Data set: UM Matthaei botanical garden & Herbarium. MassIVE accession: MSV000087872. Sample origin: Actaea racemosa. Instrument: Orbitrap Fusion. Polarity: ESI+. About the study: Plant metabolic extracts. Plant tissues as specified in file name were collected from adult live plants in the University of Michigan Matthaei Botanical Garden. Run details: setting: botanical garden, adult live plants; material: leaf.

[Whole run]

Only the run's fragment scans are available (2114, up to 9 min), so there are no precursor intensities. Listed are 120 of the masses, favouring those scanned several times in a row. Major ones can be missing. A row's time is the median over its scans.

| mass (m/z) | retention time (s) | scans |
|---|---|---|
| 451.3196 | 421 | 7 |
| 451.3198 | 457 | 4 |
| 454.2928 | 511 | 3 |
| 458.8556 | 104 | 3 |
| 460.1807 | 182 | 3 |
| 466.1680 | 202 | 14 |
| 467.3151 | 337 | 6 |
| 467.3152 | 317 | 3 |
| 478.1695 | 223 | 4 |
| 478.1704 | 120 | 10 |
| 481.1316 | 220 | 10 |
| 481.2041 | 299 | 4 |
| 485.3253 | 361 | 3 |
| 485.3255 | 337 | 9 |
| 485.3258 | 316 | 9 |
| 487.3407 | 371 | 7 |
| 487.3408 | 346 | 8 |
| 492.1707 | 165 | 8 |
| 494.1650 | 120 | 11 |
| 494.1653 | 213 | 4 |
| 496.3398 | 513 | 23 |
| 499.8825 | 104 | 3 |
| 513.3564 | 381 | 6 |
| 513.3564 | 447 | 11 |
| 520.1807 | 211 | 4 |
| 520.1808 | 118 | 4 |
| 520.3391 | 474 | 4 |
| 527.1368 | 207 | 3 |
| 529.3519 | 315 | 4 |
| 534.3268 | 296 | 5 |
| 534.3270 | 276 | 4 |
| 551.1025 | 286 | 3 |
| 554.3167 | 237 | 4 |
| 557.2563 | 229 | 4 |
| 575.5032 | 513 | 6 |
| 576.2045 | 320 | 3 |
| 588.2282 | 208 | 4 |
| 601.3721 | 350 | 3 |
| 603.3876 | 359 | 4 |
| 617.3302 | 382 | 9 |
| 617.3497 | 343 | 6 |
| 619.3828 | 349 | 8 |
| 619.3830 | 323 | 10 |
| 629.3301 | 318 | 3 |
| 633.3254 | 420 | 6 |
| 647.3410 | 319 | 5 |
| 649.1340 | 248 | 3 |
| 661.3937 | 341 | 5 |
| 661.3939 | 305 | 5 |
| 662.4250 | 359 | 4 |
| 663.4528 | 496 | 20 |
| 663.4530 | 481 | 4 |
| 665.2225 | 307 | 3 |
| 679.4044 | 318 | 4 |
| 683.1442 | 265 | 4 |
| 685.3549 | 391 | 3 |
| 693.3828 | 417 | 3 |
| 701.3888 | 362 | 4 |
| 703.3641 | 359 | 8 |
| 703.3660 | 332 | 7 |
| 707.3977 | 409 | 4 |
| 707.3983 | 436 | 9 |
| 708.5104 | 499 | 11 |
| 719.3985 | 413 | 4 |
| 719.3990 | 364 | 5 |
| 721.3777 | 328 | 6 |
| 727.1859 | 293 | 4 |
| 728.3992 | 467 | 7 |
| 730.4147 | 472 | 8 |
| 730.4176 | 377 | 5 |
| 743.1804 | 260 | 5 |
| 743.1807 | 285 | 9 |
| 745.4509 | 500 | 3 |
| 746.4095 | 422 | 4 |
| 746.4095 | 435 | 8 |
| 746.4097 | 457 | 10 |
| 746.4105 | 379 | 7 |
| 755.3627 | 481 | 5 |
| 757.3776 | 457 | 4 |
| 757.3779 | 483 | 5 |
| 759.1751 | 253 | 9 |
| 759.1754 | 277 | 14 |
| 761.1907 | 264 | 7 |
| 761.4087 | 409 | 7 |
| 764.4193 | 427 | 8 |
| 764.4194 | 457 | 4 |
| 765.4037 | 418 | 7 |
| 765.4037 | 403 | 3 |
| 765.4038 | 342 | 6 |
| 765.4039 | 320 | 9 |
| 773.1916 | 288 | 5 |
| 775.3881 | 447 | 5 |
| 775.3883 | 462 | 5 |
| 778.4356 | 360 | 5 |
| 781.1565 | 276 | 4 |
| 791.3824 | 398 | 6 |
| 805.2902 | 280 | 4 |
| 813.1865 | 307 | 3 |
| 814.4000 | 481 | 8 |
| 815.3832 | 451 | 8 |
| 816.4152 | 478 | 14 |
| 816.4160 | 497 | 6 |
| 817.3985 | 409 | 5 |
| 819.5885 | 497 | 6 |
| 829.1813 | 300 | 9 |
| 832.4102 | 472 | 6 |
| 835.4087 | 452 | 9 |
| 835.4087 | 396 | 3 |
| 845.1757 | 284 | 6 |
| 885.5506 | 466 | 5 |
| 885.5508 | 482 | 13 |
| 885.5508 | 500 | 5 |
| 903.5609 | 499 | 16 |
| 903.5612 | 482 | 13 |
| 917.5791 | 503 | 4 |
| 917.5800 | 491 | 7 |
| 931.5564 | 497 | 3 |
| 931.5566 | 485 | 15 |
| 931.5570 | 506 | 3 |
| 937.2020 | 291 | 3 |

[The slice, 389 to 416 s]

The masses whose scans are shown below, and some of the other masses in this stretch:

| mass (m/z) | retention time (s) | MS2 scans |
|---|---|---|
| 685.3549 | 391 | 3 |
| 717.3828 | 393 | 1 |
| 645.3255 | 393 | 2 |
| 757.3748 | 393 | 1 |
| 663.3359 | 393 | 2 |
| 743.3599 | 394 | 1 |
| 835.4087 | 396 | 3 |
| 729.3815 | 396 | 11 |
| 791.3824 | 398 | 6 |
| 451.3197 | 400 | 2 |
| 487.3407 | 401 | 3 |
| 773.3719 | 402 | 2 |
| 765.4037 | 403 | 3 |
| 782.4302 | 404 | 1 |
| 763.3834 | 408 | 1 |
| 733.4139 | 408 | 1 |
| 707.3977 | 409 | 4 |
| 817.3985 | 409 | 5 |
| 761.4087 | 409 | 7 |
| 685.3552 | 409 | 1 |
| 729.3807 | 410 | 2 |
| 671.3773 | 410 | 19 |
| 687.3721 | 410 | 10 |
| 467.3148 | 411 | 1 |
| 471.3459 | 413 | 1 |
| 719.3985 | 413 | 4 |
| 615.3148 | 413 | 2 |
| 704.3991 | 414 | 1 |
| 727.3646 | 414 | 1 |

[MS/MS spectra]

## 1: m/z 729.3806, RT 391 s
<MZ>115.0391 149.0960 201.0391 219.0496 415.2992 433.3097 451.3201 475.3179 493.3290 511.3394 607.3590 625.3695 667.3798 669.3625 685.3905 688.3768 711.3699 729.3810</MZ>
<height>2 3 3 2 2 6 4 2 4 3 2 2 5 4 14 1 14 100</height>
C38H58NaO12+; most likely C38H58O12 as [M+Na]+. No structure assigned.
Ranked candidates for C38H58O12 [M+Na]+: CC1C2OC(C)(C)C(O)C2(O)OC2CC3(C)C4CCC5C(C)(C)C(OC6OCC(O)C(O)C6OC(=O)CC(=O)O)CCC56CC46CCC3(C)C21 (0.18); something else (0.82)
Annotated peaks: m/z 115.0391 C5H7O3+; m/z 149.0960 C10H13O+; m/z 201.0391 C8H9O6+; m/z 219.0496 C8H11O7+; m/z 475.3179 C30H44NaO3+; m/z 493.3290 C30H46NaO4+; m/z 511.3394 C30H48NaO5+; m/z 607.3590 C35H52NaO7+ (C3H6O5 lost); m/z 625.3695 C35H54NaO8+ (C3H4O4 lost); m/z 667.3798 C37H56NaO9+ (CH2O3 lost); m/z 669.3625 C36H54NaO10+ (C2H4O2 lost); m/z 685.3905 C37H58NaO10+ (CO2 lost); m/z 711.3699 C38H56NaO11+ (H2O lost); m/z 729.3810 C38H58NaO12+ (precursor)

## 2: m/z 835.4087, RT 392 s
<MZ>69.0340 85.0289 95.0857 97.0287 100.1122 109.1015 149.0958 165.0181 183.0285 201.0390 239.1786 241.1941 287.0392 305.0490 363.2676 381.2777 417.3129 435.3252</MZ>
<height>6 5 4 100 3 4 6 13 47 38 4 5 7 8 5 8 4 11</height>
Best ion formula, uncertain: C41H64NaO16+. Another ion of the same compound would help confirm this.
Annotated peaks: m/z 69.0340 C4H5O+; m/z 85.0289 C4H5O2+; m/z 95.0857 C7H11+; m/z 97.0287 C5H5O2+; m/z 149.0958 C10H13O+; m/z 165.0181 C8H5O4+; m/z 183.0285 C8H7O5+; m/z 201.0390 C8H9O6+; m/z 239.1786 C18H23+; m/z 287.0392 C11H11O9+; m/z 417.3129 C28H42NaO+

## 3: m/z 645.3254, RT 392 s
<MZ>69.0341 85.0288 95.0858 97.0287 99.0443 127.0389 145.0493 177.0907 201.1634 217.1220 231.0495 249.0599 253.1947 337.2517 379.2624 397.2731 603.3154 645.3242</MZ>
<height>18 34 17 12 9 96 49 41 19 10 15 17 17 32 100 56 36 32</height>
Best ion formula, uncertain: C33H50NaO11+. Another ion of the same compound would help confirm this.
Annotated peaks: m/z 69.0341 C4H5O+; m/z 85.0288 C4H5O2+; m/z 95.0858 C7H11+; m/z 97.0287 C5H5O2+; m/z 99.0443 C5H7O2+; m/z 127.0389 C6H7O3+; m/z 145.0493 C6H9O4+; m/z 177.0907 C11H13O2+; m/z 201.1634 C15H21+; m/z 217.1220 C14H17O2+; m/z 231.0495 C9H11O7+; m/z 249.0599 C9H13O8+; m/z 253.1947 C19H25+; m/z 603.3154 C31H48NaO10+ (C2H2O lost); m/z 645.3242 C33H50NaO11+ (precursor)

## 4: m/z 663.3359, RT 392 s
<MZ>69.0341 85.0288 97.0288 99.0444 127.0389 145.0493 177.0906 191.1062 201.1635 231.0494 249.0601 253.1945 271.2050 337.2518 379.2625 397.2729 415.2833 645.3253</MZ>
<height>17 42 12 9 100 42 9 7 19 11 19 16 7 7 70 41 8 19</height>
Best ion formula, uncertain: C35H51O12+.
Annotated peaks: m/z 69.0341 C4H5O+; m/z 85.0288 C4H5O2+; m/z 97.0288 C5H5O2+; m/z 99.0444 C5H7O2+; m/z 127.0389 C6H7O3+; m/z 145.0493 C6H9O4+; m/z 177.0906 C11H13O2+; m/z 191.1062 C12H15O2+; m/z 201.1635 C15H21+; m/z 231.0494 C9H11O7+; m/z 249.0601 C9H13O8+; m/z 253.1945 C19H25+; m/z 271.2050 C19H27O+; m/z 337.2518 C24H33O+; m/z 379.2625 C26H35O2+; m/z 397.2729 C26H37O3+; m/z 415.2833 C26H39O4+; m/z 645.3253 C35H49O11+ (H2O lost)

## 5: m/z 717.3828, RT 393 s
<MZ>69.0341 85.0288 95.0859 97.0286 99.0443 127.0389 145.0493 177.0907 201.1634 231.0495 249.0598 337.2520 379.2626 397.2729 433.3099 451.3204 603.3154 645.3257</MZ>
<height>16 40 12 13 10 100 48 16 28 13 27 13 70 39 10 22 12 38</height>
Candidate ion formulas, none certain: C39H57O12+ 0.65; C37H58NaO12+ 0.27. If right, neutral C39H56O12, [M+H]+. Under C39H57O12+: assigned ions: 645.3257 C35H49O11+, 603.3154 C33H47O10+, 451.3204 C30H43O3+, 433.3099 C30H41O2+, 397.2729 C26H37O3+, 379.2626 C26H35O2+, 337.2520 C24H33O+, 249.0598 C9H13O8+, 231.0495 C9H11O7+, 201.1634 C15H21+, 177.0907 C11H13O2+, 145.0493 C6H9O4+, 127.0389 C6H7O3+, 99.0443 C5H7O2+, 97.0286 C5H5O2+, 95.0859 C7H11+, 85.0288 C4H5O2+, 69.0341 C4H5O+. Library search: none.

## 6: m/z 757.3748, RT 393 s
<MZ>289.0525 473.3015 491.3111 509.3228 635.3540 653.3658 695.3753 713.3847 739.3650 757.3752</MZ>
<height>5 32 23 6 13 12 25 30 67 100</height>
Losses from the precursor: H2O to 739.3650, CO2 to 713.3847. Candidate ion formulas, none certain: C36H57N2O15+ 0.47. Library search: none.

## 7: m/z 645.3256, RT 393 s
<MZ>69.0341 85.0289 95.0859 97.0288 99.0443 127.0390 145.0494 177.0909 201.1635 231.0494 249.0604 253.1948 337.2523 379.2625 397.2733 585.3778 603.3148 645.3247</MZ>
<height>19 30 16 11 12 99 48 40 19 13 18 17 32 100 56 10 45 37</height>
Best ion formula, uncertain: C33H50NaO11+. Another ion of the same compound would help confirm this.
Annotated peaks: m/z 69.0341 C4H5O+; m/z 85.0289 C4H5O2+; m/z 95.0859 C7H11+; m/z 97.0288 C5H5O2+; m/z 99.0443 C5H7O2+; m/z 127.0390 C6H7O3+; m/z 145.0494 C6H9O4+; m/z 177.0909 C11H13O2+; m/z 201.1635 C15H21+; m/z 231.0494 C9H11O7+; m/z 249.0604 C9H13O8+; m/z 253.1948 C19H25+; m/z 603.3148 C31H48NaO10+ (C2H2O lost); m/z 645.3247 C33H50NaO11+ (precursor)

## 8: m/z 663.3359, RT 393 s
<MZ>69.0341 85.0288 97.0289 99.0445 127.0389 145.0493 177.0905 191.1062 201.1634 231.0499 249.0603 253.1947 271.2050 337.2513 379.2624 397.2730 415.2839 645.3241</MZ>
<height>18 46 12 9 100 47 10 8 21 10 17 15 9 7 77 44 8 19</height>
Best ion formula, uncertain: C35H51O12+.
Annotated peaks: m/z 69.0341 C4H5O+; m/z 85.0288 C4H5O2+; m/z 97.0289 C5H5O2+; m/z 99.0445 C5H7O2+; m/z 127.0389 C6H7O3+; m/z 145.0493 C6H9O4+; m/z 177.0905 C11H13O2+; m/z 191.1062 C12H15O2+; m/z 201.1634 C15H21+; m/z 231.0499 C9H11O7+; m/z 249.0603 C9H13O8+; m/z 253.1947 C19H25+; m/z 271.2050 C19H27O+; m/z 337.2513 C24H33O+; m/z 379.2624 C26H35O2+; m/z 397.2730 C26H37O3+; m/z 415.2839 C26H39O4+

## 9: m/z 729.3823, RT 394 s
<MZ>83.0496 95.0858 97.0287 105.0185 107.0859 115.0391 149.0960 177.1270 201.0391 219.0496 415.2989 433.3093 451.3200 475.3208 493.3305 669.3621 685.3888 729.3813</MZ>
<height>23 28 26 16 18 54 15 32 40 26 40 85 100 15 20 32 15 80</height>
C38H58NaO12+; most likely C38H58O12 as [M+Na]+. No structure assigned. This scan alone may not settle the call.
Annotated peaks: m/z 83.0496 C5H7O+; m/z 95.0858 C7H11+; m/z 97.0287 C5H5O2+; m/z 105.0185 C3H5O4+; m/z 107.0859 C8H11+; m/z 115.0391 C5H7O3+; m/z 149.0960 C10H13O+; m/z 177.1270 C12H17O+; m/z 201.0391 C8H9O6+; m/z 219.0496 C8H11O7+; m/z 669.3621 C36H54NaO10+ (C2H4O2 lost); m/z 729.3813 C38H58NaO12+ (precursor)

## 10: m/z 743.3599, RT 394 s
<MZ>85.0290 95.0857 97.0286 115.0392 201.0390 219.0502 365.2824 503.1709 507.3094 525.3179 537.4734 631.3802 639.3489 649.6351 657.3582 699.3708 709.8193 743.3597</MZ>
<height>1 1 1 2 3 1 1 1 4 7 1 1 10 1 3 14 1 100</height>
C38H56NaO13+; most likely C38H56O13 as [M+Na]+. No structure assigned.
Annotated peaks: m/z 85.0290 C4H5O2+; m/z 95.0857 C7H11+; m/z 97.0286 C5H5O2+; m/z 115.0392 C5H7O3+; m/z 201.0390 C8H9O6+; m/z 219.0502 C8H11O7+; m/z 525.3179 C30H46NaO6+; m/z 639.3489 C35H52NaO9+ (C3H4O4 lost); m/z 657.3582 C35H54NaO10+ (C3H2O3 lost); m/z 699.3708 C37H56NaO11+ (CO2 lost); m/z 743.3597 C38H56NaO13+ (precursor)

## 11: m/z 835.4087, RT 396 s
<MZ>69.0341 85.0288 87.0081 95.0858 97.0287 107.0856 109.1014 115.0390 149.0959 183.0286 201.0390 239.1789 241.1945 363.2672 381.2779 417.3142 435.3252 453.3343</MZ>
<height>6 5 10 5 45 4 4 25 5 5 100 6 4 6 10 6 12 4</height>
Best ion formula, uncertain: C41H64NaO16+. Another ion of the same compound would help confirm this.
Annotated peaks: m/z 69.0341 C4H5O+; m/z 85.0288 C4H5O2+; m/z 87.0081 C3H3O3+; m/z 95.0858 C7H11+; m/z 97.0287 C5H5O2+; m/z 107.0856 C8H11+; m/z 115.0390 C5H7O3+; m/z 149.0959 C10H13O+; m/z 183.0286 C8H7O5+; m/z 201.0390 C8H9O6+; m/z 239.1789 C18H23+; m/z 241.1945 C18H25+; m/z 453.3343 C28H46NaO3+

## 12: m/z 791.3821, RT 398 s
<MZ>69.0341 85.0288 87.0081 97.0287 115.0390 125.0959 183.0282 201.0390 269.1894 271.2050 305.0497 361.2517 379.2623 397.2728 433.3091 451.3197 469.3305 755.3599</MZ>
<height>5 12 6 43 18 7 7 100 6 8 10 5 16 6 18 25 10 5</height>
Small ions: 115.0390 C5H7O3+, 97.0287 C5H5O2+, 87.0081 C3H3O3+, 85.0288 C4H5O2+. No confident formula. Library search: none.

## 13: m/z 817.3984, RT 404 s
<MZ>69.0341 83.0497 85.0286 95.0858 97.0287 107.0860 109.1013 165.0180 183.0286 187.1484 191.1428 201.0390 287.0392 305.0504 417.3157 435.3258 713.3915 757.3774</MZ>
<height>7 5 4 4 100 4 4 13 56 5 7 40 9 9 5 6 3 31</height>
Losses from the precursor: C2H4O2 to 757.3774. Small ions: 97.0287 C5H5O2+, 83.0497 C5H7O+, 69.0341 C4H5O+. No confident formula. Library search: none.

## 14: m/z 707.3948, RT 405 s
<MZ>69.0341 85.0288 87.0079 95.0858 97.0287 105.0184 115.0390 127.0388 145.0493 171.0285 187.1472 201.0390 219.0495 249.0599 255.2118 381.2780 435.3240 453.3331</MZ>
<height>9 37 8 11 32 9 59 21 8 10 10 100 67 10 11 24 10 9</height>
C38H59O12+; most likely C38H58O12 as [M+H]+. No structure assigned. Likely class: Steroids and steroid derivatives.
Ranked candidates for C38H58O12 [M+H]+: CC1C2OC(C)(C)C(O)C2(O)OC2CC3(C)C4CCC5C(C)(C)C(OC6OCC(O)C(O)C6OC(=O)CC(=O)O)CCC56CC46CCC3(C)C21 (0.09); CC1CC2OC3(OC2C(C)(C)O)C1C1(C)CCC24CC25CCC(OC2OCC(O)C(O)C2OC(=O)CC(=O)O)C(C)(C)C5CCC4C1(C)C3O (in silico) (0.07); something else (0.84)
Annotated peaks: m/z 69.0341 C4H5O+; m/z 85.0288 C4H5O2+; m/z 87.0079 C3H3O3+; m/z 95.0858 C7H11+; m/z 97.0287 C5H5O2+; m/z 105.0184 C3H5O4+; m/z 115.0390 C5H7O3+; m/z 127.0388 C6H7O3+; m/z 145.0493 C6H9O4+; m/z 171.0285 C7H7O5+; m/z 201.0390 C8H9O6+; m/z 219.0495 C8H11O7+; m/z 249.0599 C9H13O8+; m/z 255.2118 C19H27+; m/z 381.2780 C26H37O2+; m/z 435.3240 C30H43O2+

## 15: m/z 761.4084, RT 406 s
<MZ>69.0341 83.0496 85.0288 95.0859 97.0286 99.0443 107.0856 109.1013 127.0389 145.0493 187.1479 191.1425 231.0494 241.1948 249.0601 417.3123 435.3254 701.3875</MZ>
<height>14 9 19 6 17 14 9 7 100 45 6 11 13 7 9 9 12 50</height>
Losses from the precursor: C2H4O2 to 701.3875. Small ions: 109.1013 C8H13+, 107.0856 C8H11+, 99.0443 C5H7O2+, 97.0286 C5H5O2+, 95.0859 C7H11+, 85.0288 C4H5O2+, 83.0496 C5H7O+, 69.0341 C4H5O+. No confident formula. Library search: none.

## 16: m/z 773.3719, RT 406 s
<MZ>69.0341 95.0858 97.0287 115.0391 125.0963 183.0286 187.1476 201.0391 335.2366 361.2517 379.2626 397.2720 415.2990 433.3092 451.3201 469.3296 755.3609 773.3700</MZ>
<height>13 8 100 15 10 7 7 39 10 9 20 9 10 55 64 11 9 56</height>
Best ion formula, uncertain: C39H58NaO14+. Another ion of the same compound would help confirm this.
Annotated peaks: m/z 69.0341 C4H5O+; m/z 95.0858 C7H11+; m/z 97.0287 C5H5O2+; m/z 115.0391 C5H7O3+; m/z 125.0963 C8H13O+; m/z 183.0286 C8H7O5+; m/z 187.1476 C14H19+; m/z 201.0391 C8H9O6+; m/z 397.2720 C24H38NaO3+; m/z 755.3609 C39H56NaO13+ (H2O lost); m/z 773.3700 C39H58NaO14+ (precursor)

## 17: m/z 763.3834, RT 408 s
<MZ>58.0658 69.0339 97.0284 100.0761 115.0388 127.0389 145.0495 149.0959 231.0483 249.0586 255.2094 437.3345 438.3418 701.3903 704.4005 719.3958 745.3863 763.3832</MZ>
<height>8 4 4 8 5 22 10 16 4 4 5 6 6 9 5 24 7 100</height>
Best ion formula, uncertain: C35H59N2O16+. Another ion of the same compound would help confirm this.
Annotated peaks: m/z 58.0658 C3H8N+; m/z 69.0339 C4H5O+; m/z 97.0284 C5H5O2+; m/z 100.0761 C5H10NO+; m/z 115.0388 C5H7O3+; m/z 127.0389 C6H7O3+; m/z 145.0495 C6H9O4+; m/z 149.0959 C10H13O+; m/z 438.3418 C22H48NO7+; m/z 719.3958 C34H59N2O14+ (CO2 lost); m/z 763.3832 C35H59N2O16+ (precursor)

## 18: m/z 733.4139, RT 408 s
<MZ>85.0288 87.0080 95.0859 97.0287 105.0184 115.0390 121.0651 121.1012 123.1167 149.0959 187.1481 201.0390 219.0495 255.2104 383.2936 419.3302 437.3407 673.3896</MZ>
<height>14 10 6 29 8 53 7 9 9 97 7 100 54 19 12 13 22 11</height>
C40H61O12+; most likely C40H60O12 as [M+H]+. No structure assigned.
Annotated peaks: m/z 85.0288 C4H5O2+; m/z 87.0080 C3H3O3+; m/z 95.0859 C7H11+; m/z 97.0287 C5H5O2+; m/z 105.0184 C3H5O4+; m/z 115.0390 C5H7O3+; m/z 121.0651 C8H9O+; m/z 123.1167 C9H15+; m/z 149.0959 C10H13O+; m/z 187.1481 C14H19+; m/z 201.0390 C8H9O6+; m/z 219.0495 C8H11O7+; m/z 255.2104 C19H27+; m/z 383.2936 C26H39O2+; m/z 419.3302 C30H43O+; m/z 437.3407 C30H45O2+

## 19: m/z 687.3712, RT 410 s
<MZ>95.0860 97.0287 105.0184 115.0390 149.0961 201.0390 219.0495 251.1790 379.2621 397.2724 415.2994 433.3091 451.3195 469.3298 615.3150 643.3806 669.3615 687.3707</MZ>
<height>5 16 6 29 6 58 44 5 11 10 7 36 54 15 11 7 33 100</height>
Best ion formula, uncertain: C38H55O11+.
Annotated peaks: m/z 95.0860 C7H11+; m/z 97.0287 C5H5O2+; m/z 105.0184 C3H5O4+; m/z 115.0390 C5H7O3+; m/z 149.0961 C10H13O+; m/z 201.0390 C8H9O6+; m/z 219.0495 C8H11O7+; m/z 251.1790 C19H23+; m/z 379.2621 C26H35O2+; m/z 397.2724 C26H37O3+; m/z 415.2994 C30H39O+; m/z 433.3091 C30H41O2+; m/z 451.3195 C30H43O3+; m/z 469.3298 C30H45O4+; m/z 615.3150 C34H47O10+ (C4H8O lost); m/z 669.3615 C38H53O10+ (H2O lost); m/z 687.3707 C38H55O11+ (precursor)

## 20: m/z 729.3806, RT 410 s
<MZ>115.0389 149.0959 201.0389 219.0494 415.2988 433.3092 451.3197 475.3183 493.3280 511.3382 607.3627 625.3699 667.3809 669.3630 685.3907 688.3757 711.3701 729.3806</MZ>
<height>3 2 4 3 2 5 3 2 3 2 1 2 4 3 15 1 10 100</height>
C38H58NaO12+; most likely C38H58O12 as [M+Na]+. No structure assigned.
Ranked candidates for C38H58O12 [M+Na]+: CC1C2OC(C)(C)C(O)C2(O)OC2CC3(C)C4CCC5C(C)(C)C(OC6OCC(O)C(O)C6OC(=O)CC(=O)O)CCC56CC46CCC3(C)C21 (0.18); something else (0.82)
Annotated peaks: m/z 115.0389 C5H7O3+; m/z 149.0959 C10H13O+; m/z 201.0389 C8H9O6+; m/z 219.0494 C8H11O7+; m/z 475.3183 C30H44NaO3+; m/z 493.3280 C30H46NaO4+; m/z 511.3382 C30H48NaO5+; m/z 625.3699 C35H54NaO8+ (C3H4O4 lost); m/z 667.3809 C37H56NaO9+ (CH2O3 lost); m/z 685.3907 C37H58NaO10+ (CO2 lost); m/z 711.3701 C38H56NaO11+ (H2O lost); m/z 729.3806 C38H58NaO12+ (precursor)

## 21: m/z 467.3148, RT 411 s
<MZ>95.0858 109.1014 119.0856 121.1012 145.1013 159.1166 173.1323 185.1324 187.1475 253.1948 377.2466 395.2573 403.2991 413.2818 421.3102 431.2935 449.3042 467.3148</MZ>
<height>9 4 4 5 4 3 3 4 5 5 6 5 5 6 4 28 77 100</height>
Composition C30H43O4+; not identified further.
Annotated peaks: m/z 95.0858 C7H11+; m/z 109.1014 C8H13+; m/z 119.0856 C9H11+; m/z 145.1013 C11H13+; m/z 159.1166 C12H15+; m/z 173.1323 C13H17+; m/z 185.1324 C14H17+; m/z 187.1475 C14H19+; m/z 253.1948 C19H25+; m/z 377.2466 C26H33O2+ (C4H10O2 lost); m/z 395.2573 C26H35O3+ (C4H8O lost); m/z 403.2991 C29H39O+ (CH2O2 + H2O lost); m/z 421.3102 C29H41O2+ (CH2O2 lost); m/z 431.2935 C30H39O2+ (2 H2O lost); m/z 449.3042 C30H41O3+ (H2O lost); m/z 467.3148 C30H43O4+ (precursor)

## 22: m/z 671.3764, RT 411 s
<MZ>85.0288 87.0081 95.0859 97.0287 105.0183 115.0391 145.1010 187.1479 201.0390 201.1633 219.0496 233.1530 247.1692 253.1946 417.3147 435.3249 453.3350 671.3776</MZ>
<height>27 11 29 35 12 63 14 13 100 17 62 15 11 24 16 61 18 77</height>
Best ion formula, uncertain: C38H55O10+. Another ion of the same compound would help confirm this.
Annotated peaks: m/z 85.0288 C4H5O2+; m/z 87.0081 C3H3O3+; m/z 95.0859 C7H11+; m/z 97.0287 C5H5O2+; m/z 105.0183 C3H5O4+; m/z 115.0391 C5H7O3+; m/z 145.1010 C11H13+; m/z 187.1479 C14H19+; m/z 201.0390 C8H9O6+; m/z 201.1633 C15H21+; m/z 219.0496 C8H11O7+; m/z 233.1530 C15H21O2+; m/z 247.1692 C16H23O2+; m/z 253.1946 C19H25+; m/z 417.3147 C30H41O+; m/z 435.3249 C30H43O2+; m/z 453.3350 C30H45O3+; m/z 671.3776 C38H55O10+ (precursor)

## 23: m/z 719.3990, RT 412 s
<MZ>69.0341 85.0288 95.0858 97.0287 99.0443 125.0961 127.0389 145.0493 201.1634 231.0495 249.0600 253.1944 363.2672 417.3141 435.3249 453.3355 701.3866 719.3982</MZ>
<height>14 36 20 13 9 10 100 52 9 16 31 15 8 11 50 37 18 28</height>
Composition C39H59O12+; not identified further.
Annotated peaks: m/z 69.0341 C4H5O+; m/z 85.0288 C4H5O2+; m/z 95.0858 C7H11+; m/z 97.0287 C5H5O2+; m/z 99.0443 C5H7O2+; m/z 125.0961 C8H13O+; m/z 127.0389 C6H7O3+; m/z 145.0493 C6H9O4+; m/z 201.1634 C15H21+; m/z 231.0495 C9H11O7+; m/z 249.0600 C9H13O8+; m/z 253.1944 C19H25+; m/z 363.2672 C26H35O+; m/z 417.3141 C30H41O+; m/z 435.3249 C30H43O2+; m/z 453.3355 C30H45O3+; m/z 701.3866 C39H57O11+ (H2O lost); m/z 719.3982 C39H59O12+ (precursor)

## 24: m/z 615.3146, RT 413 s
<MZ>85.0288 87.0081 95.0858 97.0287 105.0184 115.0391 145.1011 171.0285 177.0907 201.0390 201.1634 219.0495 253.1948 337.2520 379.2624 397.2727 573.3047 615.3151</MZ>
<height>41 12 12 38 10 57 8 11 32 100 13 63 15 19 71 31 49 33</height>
Best ion formula, uncertain: C34H47O10+. Another ion of the same compound would help confirm this.
Annotated peaks: m/z 85.0288 C4H5O2+; m/z 87.0081 C3H3O3+; m/z 95.0858 C7H11+; m/z 97.0287 C5H5O2+; m/z 105.0184 C3H5O4+; m/z 115.0391 C5H7O3+; m/z 145.1011 C11H13+; m/z 171.0285 C7H7O5+; m/z 177.0907 C11H13O2+; m/z 201.0390 C8H9O6+; m/z 201.1634 C15H21+; m/z 219.0495 C8H11O7+; m/z 253.1948 C19H25+; m/z 337.2520 C24H33O+; m/z 379.2624 C26H35O2+; m/z 397.2727 C26H37O3+; m/z 573.3047 C32H45O9+ (C2H2O lost); m/z 615.3151 C34H47O10+ (precursor)

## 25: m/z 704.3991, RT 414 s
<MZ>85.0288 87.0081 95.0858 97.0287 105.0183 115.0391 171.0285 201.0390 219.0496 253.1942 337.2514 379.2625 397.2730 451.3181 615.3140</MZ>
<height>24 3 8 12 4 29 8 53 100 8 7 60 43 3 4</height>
Best ion formula, uncertain: C38H58NO11+. Another ion of the same compound would help confirm this.
Annotated peaks: m/z 85.0288 C4H5O2+; m/z 95.0858 C7H11+; m/z 97.0287 C5H5O2+; m/z 105.0183 C3H5O4+; m/z 115.0391 C5H7O3+; m/z 171.0285 C7H7O5+; m/z 201.0390 C8H9O6+; m/z 219.0496 C8H11O7+; m/z 253.1942 C19H25+; m/z 337.2514 C24H33O+; m/z 379.2625 C26H35O2+; m/z 397.2730 C26H37O3+

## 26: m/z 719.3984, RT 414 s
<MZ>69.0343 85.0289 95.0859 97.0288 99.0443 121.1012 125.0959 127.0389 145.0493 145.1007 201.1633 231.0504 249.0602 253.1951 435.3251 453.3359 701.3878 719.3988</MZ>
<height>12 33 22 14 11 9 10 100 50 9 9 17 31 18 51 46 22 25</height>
Composition C39H59O12+; not identified further.
Annotated peaks: m/z 69.0343 C4H5O+; m/z 85.0289 C4H5O2+; m/z 95.0859 C7H11+; m/z 97.0288 C5H5O2+; m/z 99.0443 C5H7O2+; m/z 125.0959 C8H13O+; m/z 127.0389 C6H7O3+; m/z 145.0493 C6H9O4+; m/z 145.1007 C11H13+; m/z 201.1633 C15H21+; m/z 231.0504 C9H11O7+; m/z 249.0602 C9H13O8+; m/z 253.1951 C19H25+; m/z 435.3251 C30H43O2+; m/z 453.3359 C30H45O3+; m/z 701.3878 C39H57O11+ (H2O lost); m/z 719.3988 C39H59O12+ (precursor)

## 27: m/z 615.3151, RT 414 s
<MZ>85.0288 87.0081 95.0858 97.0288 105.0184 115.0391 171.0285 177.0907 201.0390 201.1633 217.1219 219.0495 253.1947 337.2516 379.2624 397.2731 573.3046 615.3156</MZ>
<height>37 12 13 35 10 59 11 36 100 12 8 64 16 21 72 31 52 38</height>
Composition C34H47O10+; not identified further. Another ion of the same compound would help confirm this.
Annotated peaks: m/z 85.0288 C4H5O2+; m/z 87.0081 C3H3O3+; m/z 95.0858 C7H11+; m/z 97.0288 C5H5O2+; m/z 105.0184 C3H5O4+; m/z 115.0391 C5H7O3+; m/z 171.0285 C7H7O5+; m/z 177.0907 C11H13O2+; m/z 201.0390 C8H9O6+; m/z 201.1633 C15H21+; m/z 217.1219 C14H17O2+; m/z 219.0495 C8H11O7+; m/z 253.1947 C19H25+; m/z 337.2516 C24H33O+; m/z 379.2624 C26H35O2+; m/z 397.2731 C26H37O3+; m/z 573.3046 C32H45O9+ (C2H2O lost); m/z 615.3156 C34H47O10+ (precursor)

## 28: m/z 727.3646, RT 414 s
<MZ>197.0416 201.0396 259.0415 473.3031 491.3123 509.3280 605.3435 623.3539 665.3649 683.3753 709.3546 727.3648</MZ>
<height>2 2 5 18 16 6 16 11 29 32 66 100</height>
Best ion formula, uncertain: C38H56NaO12+. Another ion of the same compound would help confirm this.
Annotated peaks: m/z 259.0415 C8H12NaO8+; m/z 491.3123 C30H44NaO4+; m/z 509.3280 C32H45O5+; m/z 605.3435 C35H50NaO7+ (C3H6O5 lost); m/z 623.3539 C35H52NaO8+ (C3H4O4 lost); m/z 665.3649 C37H54NaO9+ (CH2O3 lost); m/z 683.3753 C37H56NaO10+ (CO2 lost); m/z 709.3546 C38H54NaO11+ (H2O lost); m/z 727.3648 C38H56NaO12+ (precursor)

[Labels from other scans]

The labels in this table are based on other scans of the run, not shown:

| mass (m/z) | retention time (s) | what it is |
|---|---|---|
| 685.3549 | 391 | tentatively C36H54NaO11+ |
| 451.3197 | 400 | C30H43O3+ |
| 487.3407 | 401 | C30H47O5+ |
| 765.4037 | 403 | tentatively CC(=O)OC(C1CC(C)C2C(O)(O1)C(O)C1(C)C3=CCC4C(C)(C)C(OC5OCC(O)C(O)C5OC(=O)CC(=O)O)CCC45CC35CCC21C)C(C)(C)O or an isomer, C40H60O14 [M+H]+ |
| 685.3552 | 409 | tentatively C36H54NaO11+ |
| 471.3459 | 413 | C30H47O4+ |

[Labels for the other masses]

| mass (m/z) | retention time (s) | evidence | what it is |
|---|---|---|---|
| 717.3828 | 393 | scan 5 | unassigned |
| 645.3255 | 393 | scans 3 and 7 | tentatively C33H50NaO11+ |
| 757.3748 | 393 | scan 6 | unassigned |
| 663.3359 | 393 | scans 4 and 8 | tentatively C35H51O12+ |
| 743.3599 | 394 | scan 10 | probably C38H56O13 [M+Na]+ |
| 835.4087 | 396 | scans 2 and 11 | tentatively C41H64NaO16+ |
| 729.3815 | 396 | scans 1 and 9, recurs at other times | probably C38H58O12 [M+Na]+ (perhaps background, or a peak's tail) |
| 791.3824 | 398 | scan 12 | unassigned |
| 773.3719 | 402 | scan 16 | tentatively C39H58NaO14+ |
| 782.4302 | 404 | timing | probably [M+NH4]+ of the molecule that gives 765.4037 (C40H60O14) |
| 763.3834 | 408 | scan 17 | tentatively C35H59N2O16+ |
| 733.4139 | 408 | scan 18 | probably C40H60O12 [M+H]+ |
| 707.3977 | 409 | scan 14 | probably C38H58O12 [M+H]+ |
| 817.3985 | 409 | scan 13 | unassigned |
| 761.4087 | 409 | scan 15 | unassigned |
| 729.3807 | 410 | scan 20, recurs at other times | probably C38H58O12 [M+Na]+ (perhaps background, or a peak's tail) |
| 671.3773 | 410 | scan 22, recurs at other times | tentatively C38H55O10+ (perhaps background, or a peak's tail) |
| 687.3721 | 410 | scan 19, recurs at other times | tentatively C38H55O11+ (perhaps background, or a peak's tail) |
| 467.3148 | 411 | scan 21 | C30H43O4+ |
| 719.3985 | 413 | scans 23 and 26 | C39H59O12+ |
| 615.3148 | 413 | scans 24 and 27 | tentatively C34H47O10+ |
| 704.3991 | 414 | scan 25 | tentatively C38H58NO11+ |
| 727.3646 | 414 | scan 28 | tentatively C38H56NaO12+ |

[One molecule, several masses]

- At 403 s, 2 masses probably come from one molecule, tentatively CC(=O)OC(C1CC(C)C2C(O)(O1)C(O)C1(C)C3=CCC4C(C)(C)C(OC5OCC(O)C(O)C5OC(=O)CC(=O)O)CCC45CC35CCC21C)C(C)(C)O or an isomer (C40H60O14): 765.4037 [M+H]+ and 782.4302 [M+NH4]+.